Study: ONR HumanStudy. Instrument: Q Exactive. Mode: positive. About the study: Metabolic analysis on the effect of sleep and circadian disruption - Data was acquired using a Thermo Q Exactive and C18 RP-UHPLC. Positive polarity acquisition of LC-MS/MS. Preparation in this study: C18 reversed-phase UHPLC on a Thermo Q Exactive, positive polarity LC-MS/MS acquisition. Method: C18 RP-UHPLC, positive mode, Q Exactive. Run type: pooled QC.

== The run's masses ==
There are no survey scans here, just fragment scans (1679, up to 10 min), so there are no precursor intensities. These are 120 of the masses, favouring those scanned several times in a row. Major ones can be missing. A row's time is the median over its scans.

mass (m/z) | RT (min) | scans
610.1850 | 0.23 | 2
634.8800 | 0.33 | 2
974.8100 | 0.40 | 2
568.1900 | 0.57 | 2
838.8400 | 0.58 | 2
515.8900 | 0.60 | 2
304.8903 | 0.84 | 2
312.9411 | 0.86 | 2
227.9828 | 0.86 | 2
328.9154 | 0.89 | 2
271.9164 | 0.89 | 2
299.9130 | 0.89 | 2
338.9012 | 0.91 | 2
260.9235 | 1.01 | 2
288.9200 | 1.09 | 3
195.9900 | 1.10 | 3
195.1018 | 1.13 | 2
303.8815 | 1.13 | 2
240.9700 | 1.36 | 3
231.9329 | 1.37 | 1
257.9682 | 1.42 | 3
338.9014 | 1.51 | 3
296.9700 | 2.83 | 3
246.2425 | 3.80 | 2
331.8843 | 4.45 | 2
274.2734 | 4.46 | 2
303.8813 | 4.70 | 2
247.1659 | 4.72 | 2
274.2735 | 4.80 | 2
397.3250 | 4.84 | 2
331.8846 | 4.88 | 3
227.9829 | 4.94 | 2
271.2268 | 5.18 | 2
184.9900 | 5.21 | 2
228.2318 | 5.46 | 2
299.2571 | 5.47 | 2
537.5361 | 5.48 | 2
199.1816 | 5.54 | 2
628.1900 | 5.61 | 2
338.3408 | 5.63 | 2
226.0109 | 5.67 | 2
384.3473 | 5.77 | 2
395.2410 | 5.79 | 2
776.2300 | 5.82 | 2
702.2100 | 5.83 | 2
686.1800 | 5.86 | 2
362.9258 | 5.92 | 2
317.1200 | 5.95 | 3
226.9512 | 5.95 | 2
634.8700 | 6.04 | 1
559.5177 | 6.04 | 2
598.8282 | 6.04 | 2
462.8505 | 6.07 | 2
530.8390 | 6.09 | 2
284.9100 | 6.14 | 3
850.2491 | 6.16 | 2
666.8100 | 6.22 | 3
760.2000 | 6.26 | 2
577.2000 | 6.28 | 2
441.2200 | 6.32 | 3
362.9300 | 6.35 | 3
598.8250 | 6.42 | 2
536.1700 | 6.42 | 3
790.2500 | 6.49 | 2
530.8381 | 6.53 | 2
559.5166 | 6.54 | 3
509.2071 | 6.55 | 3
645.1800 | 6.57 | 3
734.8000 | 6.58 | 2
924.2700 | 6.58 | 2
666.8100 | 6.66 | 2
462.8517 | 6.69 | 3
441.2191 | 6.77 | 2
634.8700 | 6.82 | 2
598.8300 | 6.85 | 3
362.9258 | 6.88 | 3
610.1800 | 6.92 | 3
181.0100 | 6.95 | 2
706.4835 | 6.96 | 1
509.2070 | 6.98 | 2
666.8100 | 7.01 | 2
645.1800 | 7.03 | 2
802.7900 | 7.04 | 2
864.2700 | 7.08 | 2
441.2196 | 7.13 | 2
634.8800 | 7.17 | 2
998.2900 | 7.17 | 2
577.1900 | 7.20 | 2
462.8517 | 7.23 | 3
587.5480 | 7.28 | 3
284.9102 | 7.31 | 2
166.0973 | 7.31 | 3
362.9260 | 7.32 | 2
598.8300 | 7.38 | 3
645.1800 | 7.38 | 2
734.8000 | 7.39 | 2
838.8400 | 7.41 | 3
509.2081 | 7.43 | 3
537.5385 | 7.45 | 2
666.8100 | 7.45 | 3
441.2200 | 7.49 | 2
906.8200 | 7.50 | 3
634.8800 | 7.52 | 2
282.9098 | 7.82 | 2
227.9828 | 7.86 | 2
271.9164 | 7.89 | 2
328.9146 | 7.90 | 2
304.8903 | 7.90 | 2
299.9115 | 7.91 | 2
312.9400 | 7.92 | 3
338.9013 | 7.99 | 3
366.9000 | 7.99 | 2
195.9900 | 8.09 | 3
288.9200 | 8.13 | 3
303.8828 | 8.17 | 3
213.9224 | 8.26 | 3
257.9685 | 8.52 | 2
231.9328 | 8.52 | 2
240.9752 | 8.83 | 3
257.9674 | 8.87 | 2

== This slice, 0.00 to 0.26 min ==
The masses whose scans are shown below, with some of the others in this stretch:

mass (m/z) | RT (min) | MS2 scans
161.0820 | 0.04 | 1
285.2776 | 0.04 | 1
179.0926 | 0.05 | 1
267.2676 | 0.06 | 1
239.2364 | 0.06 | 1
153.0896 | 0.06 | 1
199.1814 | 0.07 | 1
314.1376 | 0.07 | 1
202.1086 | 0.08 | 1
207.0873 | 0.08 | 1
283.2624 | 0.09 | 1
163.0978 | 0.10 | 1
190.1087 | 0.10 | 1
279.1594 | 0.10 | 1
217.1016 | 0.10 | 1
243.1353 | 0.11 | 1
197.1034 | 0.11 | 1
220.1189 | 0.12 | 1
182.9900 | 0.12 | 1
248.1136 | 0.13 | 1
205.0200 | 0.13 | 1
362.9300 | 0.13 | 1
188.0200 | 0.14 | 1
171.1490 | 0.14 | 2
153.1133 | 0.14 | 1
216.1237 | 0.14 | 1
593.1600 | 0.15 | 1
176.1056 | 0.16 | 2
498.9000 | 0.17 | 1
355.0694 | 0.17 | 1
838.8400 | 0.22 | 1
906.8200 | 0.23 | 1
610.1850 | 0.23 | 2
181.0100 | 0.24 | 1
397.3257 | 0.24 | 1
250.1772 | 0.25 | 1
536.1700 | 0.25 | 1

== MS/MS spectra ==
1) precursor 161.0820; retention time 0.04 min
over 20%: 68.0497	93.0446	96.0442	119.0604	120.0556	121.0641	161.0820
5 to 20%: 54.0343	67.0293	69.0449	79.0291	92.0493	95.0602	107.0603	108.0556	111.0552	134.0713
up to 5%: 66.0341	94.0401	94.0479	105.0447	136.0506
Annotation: Assigned product ions: 120.0556 C6H6N3+, 93.0446 C5H5N2+. Composition C8H9N4+; not identified further.

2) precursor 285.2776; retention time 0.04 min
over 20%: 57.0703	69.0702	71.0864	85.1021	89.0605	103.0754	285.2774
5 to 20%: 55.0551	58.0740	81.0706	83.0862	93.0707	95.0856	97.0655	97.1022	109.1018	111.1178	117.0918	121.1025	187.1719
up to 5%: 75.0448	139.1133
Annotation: Tentatively stearic acid, CCCCCCCCCCCCCCCCCC(=O)O or a related isomer (C18H36O2, [M+H]+). Class: Fatty Acyls.

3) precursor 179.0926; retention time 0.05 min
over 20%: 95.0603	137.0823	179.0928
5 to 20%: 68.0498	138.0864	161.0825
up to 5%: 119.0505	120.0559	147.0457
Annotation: Composition C8H11N4O+; not identified further.

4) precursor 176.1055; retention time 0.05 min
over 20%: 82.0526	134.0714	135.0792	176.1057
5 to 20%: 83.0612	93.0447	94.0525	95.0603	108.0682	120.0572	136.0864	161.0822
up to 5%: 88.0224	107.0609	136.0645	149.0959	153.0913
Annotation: Tentative composition C11H14NO+. A better scan would help confirm this.

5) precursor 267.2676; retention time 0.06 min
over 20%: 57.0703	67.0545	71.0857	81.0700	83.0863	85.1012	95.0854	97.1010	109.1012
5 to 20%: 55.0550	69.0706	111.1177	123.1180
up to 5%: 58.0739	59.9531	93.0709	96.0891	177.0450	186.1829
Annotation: Comes out with scan 2, and together they fit one molecule, C18H36O2, as [M+H]+ there and [M+H-H2O]+ here. The ion is then C18H35O+.

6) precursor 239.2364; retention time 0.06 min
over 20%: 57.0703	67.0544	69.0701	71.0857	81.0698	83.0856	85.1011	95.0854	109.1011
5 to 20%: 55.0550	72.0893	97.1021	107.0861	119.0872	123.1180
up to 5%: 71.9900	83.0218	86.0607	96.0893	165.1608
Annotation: Composition C16H31O+; not identified further. Class: Fatty Acyls.

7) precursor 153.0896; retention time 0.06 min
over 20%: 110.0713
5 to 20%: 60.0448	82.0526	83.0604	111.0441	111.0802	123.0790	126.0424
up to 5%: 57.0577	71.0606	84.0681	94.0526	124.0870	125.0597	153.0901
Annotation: Losses from the precursor: C2H2O to 111.0802. Likely formula C9H12O2 ([M+H]+, ion C9H13O2+).

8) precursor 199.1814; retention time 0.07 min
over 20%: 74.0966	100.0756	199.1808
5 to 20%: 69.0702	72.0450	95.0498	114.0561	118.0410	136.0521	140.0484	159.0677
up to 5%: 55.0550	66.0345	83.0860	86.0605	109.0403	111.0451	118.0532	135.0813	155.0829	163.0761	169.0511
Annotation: Peaks explained: 100.0756 C5H10NO+, 74.0966 C4H12N+. Likely formula C11H22N2O ([M+H]+, ion C11H23N2O+). Class: Organic carbonic acids and derivatives.
Structure candidates for C11H22N2O [M+H]+, most likely first: 3-cyclohexyl-1,1-diethylurea, CCN(CC)C(=O)NC1CCCCC1, p=0.19; something else, p=0.81

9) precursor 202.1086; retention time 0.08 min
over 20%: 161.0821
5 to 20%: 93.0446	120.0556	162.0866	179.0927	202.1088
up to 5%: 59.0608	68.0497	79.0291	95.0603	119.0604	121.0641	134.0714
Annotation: Composition C10H12N5+; not identified further.

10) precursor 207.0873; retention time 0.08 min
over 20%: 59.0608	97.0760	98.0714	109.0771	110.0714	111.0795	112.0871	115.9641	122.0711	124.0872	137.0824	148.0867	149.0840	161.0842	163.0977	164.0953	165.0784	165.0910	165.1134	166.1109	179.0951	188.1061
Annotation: Losses from the precursor: CO2 to 163.0977. Composition C9H11N4O2+; not identified further. A better scan would help confirm this.

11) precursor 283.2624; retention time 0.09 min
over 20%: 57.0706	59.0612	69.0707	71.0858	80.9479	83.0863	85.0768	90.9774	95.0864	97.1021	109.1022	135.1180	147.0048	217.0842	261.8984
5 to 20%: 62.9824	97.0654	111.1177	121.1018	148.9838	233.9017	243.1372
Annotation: Composition C18H35O2+; not identified further. Much of the strong signal is not assigned to this ion.

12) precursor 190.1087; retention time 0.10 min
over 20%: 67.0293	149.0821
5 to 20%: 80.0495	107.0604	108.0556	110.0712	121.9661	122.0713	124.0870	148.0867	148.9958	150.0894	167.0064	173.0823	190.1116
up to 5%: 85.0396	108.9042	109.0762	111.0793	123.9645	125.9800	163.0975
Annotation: Assigned product ions: 149.0821 C7H9N4+, 67.0293 C3H3N2+. Composition C9H12N5+; not identified further.

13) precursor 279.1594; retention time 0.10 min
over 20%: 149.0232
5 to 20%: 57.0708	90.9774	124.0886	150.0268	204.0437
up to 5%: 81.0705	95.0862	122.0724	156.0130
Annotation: Assigned product ions: 149.0232 C8H5O3+, 57.0708 C4H9+. Likely formula C16H22O4 ([M+H]+, ion C16H23O4+). Class: Benzene and substituted derivatives.

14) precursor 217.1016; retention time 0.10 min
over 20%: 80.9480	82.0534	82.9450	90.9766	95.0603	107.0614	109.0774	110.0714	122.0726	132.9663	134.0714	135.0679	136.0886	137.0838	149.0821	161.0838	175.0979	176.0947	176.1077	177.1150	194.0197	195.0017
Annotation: Formula: undetermined. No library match.

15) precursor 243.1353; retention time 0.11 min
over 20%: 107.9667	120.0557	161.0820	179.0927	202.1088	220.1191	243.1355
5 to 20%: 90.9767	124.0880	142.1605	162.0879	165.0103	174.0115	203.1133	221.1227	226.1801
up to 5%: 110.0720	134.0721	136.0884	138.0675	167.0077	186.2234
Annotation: Composition C12H15N6+; not identified further. This ion alone may not settle the call.

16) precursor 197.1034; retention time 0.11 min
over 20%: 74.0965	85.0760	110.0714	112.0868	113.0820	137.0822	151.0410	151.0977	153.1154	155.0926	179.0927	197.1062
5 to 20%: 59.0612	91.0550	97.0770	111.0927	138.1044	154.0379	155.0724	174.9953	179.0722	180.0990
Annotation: Losses from the precursor: H2O to 179.0927, C2H2O to 155.0926, CH2O2 to 151.0977, C2H4O2 to 137.0822. Fragment formulas: 179.0927 C8H11N4O+, 110.0714 C5H8N3+. Likely formula C8H12N4O2 ([M+H]+, ion C8H13N4O2+).

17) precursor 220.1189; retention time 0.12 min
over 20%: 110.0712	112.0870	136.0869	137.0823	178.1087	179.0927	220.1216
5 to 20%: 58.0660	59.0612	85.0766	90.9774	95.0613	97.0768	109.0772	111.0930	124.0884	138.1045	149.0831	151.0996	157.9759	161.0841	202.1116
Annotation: Losses from the precursor: C2H2O to 178.1087. Tentative composition C10H14N5O+.

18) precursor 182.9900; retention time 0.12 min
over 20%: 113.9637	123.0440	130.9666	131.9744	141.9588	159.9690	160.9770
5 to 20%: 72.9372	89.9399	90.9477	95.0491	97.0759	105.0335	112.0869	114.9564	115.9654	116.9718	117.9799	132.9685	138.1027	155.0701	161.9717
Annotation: Likely inorganic or metal-containing ion.

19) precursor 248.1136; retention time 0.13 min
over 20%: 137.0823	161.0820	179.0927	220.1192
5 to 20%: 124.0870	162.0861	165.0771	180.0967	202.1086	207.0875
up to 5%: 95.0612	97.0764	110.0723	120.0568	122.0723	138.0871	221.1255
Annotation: Losses from the precursor: CO to 220.1192. Assigned ions: 179.0927 C8H11N4O+, 161.0820 C8H9N4+, 137.0823 C6H9N4+. Tentative composition C11H14N5O2+.

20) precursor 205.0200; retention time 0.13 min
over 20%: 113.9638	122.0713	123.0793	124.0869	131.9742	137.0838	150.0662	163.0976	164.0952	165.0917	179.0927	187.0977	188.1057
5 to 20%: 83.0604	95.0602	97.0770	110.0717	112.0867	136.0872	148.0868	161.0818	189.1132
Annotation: Formula: undetermined. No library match.

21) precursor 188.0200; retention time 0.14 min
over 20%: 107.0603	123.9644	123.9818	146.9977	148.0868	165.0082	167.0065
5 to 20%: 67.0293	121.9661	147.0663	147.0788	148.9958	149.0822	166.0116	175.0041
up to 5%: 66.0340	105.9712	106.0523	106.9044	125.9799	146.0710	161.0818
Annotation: Probably not a sample metabolite as such: calcium adduct ion, CaC3H11NO4Na+.

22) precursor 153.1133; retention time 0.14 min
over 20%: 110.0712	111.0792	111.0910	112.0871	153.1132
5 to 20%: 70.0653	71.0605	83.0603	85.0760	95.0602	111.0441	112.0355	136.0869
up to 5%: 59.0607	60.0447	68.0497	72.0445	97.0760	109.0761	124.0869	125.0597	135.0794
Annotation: Peaks explained: 136.0869 C7H10N3+, 112.0871 C5H10N3+, 111.0910 C6H11N2+, 110.0712 C5H8N3+, 95.0602 C5H7N2+, 70.0653 C4H8N+. Composition C7H13N4+; not identified further.

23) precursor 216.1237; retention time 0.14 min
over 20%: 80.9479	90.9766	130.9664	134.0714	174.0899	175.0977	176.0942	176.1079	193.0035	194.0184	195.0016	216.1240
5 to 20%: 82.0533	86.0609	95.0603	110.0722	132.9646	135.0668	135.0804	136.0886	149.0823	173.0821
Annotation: Tentative composition C10H18NO4+. A better scan would help confirm this. Much of the strong signal is not assigned to this ion.

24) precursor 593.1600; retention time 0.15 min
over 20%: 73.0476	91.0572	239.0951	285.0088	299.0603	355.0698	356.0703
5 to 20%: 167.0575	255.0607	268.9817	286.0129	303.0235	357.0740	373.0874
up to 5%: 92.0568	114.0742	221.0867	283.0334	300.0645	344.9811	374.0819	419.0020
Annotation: Likely siloxane background ion.

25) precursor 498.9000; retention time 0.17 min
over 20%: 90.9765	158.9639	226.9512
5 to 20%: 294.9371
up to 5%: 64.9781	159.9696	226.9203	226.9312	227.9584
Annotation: Likely salt cluster ion.

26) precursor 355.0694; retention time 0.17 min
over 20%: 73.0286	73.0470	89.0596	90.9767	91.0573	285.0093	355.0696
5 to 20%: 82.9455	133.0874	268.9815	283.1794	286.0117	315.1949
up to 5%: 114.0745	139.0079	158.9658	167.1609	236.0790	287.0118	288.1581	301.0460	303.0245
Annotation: Formula: undetermined. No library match.

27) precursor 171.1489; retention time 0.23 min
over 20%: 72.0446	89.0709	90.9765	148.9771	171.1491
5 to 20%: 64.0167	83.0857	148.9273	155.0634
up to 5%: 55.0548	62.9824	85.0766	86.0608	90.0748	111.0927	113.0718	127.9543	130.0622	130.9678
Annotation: Likely formula C9H18N2O ([M+H]+, ion C9H19N2O+).
Structure candidates for C9H18N2O [M+H]+, most likely first: 3-Cyclohexyl-1,1-dimethylurea, CN(C)C(=O)NC1CCCCC1, p=0.26; something else, p=0.74

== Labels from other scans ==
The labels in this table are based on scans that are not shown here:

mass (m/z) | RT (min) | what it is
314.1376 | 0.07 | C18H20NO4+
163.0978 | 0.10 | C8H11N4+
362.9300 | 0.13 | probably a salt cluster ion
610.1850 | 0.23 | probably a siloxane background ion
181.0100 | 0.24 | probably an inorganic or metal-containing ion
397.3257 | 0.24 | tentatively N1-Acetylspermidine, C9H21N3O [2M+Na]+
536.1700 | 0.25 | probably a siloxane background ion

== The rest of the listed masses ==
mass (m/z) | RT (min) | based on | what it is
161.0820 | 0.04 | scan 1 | C8H9N4+
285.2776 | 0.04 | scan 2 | tentatively stearic acid or an isomer, C18H36O2 [M+H]+
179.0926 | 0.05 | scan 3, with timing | probably [M+H-H2O]+ of the molecule that gives 197.1034 (C8H12N4O2)
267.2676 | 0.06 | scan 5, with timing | probably [M+H-H2O]+ of the molecule that gives 285.2776 (tentatively stearic acid or an isomer)
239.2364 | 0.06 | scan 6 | C16H31O+
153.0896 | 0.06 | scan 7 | probably C9H12O2 [M+H]+
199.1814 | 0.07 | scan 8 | probably C11H22N2O [M+H]+
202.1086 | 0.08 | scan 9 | C10H12N5+
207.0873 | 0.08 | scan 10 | probably C9H11N4O2+
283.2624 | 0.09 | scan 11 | probably C18H35O2+ (the spectrum may be mixed)
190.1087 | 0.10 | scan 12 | C9H12N5+
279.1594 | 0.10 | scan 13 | probably C16H22O4 [M+H]+
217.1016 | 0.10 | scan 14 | no label
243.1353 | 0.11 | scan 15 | probably C12H15N6+
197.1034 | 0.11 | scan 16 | probably C8H12N4O2 [M+H]+
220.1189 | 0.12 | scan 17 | tentatively C10H14N5O+
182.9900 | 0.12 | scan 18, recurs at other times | probably an inorganic or metal-containing ion (perhaps background, or a peak's tail)
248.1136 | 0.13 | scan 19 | tentatively C11H14N5O2+
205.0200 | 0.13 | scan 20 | no label
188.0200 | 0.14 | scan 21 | probably a calcium adduct ion
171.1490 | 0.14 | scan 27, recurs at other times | probably C9H18N2O [M+H]+ (perhaps background, or a peak's tail)
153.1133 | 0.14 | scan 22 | C7H13N4+
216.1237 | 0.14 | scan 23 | tentatively C10H18NO4+ (the spectrum may be mixed)
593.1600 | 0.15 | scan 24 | probably a siloxane background ion
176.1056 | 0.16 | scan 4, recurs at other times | tentatively C11H14NO+ (perhaps background, or a peak's tail)
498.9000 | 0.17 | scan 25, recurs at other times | probably a salt cluster ion (perhaps background, or a peak's tail)
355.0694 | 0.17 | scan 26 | no label
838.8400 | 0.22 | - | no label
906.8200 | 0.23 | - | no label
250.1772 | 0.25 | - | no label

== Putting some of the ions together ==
- At 0.04 min, 2 masses probably come from one molecule, tentatively stearic acid or an isomer (C18H36O2): 285.2776 [M+H]+ and 267.2676 [M+H-H2O]+.
- At 0.11 min, 2 masses probably come from one molecule, C8H12N4O2: 197.1034 [M+H]+ and 179.0926 [M+H-H2O]+.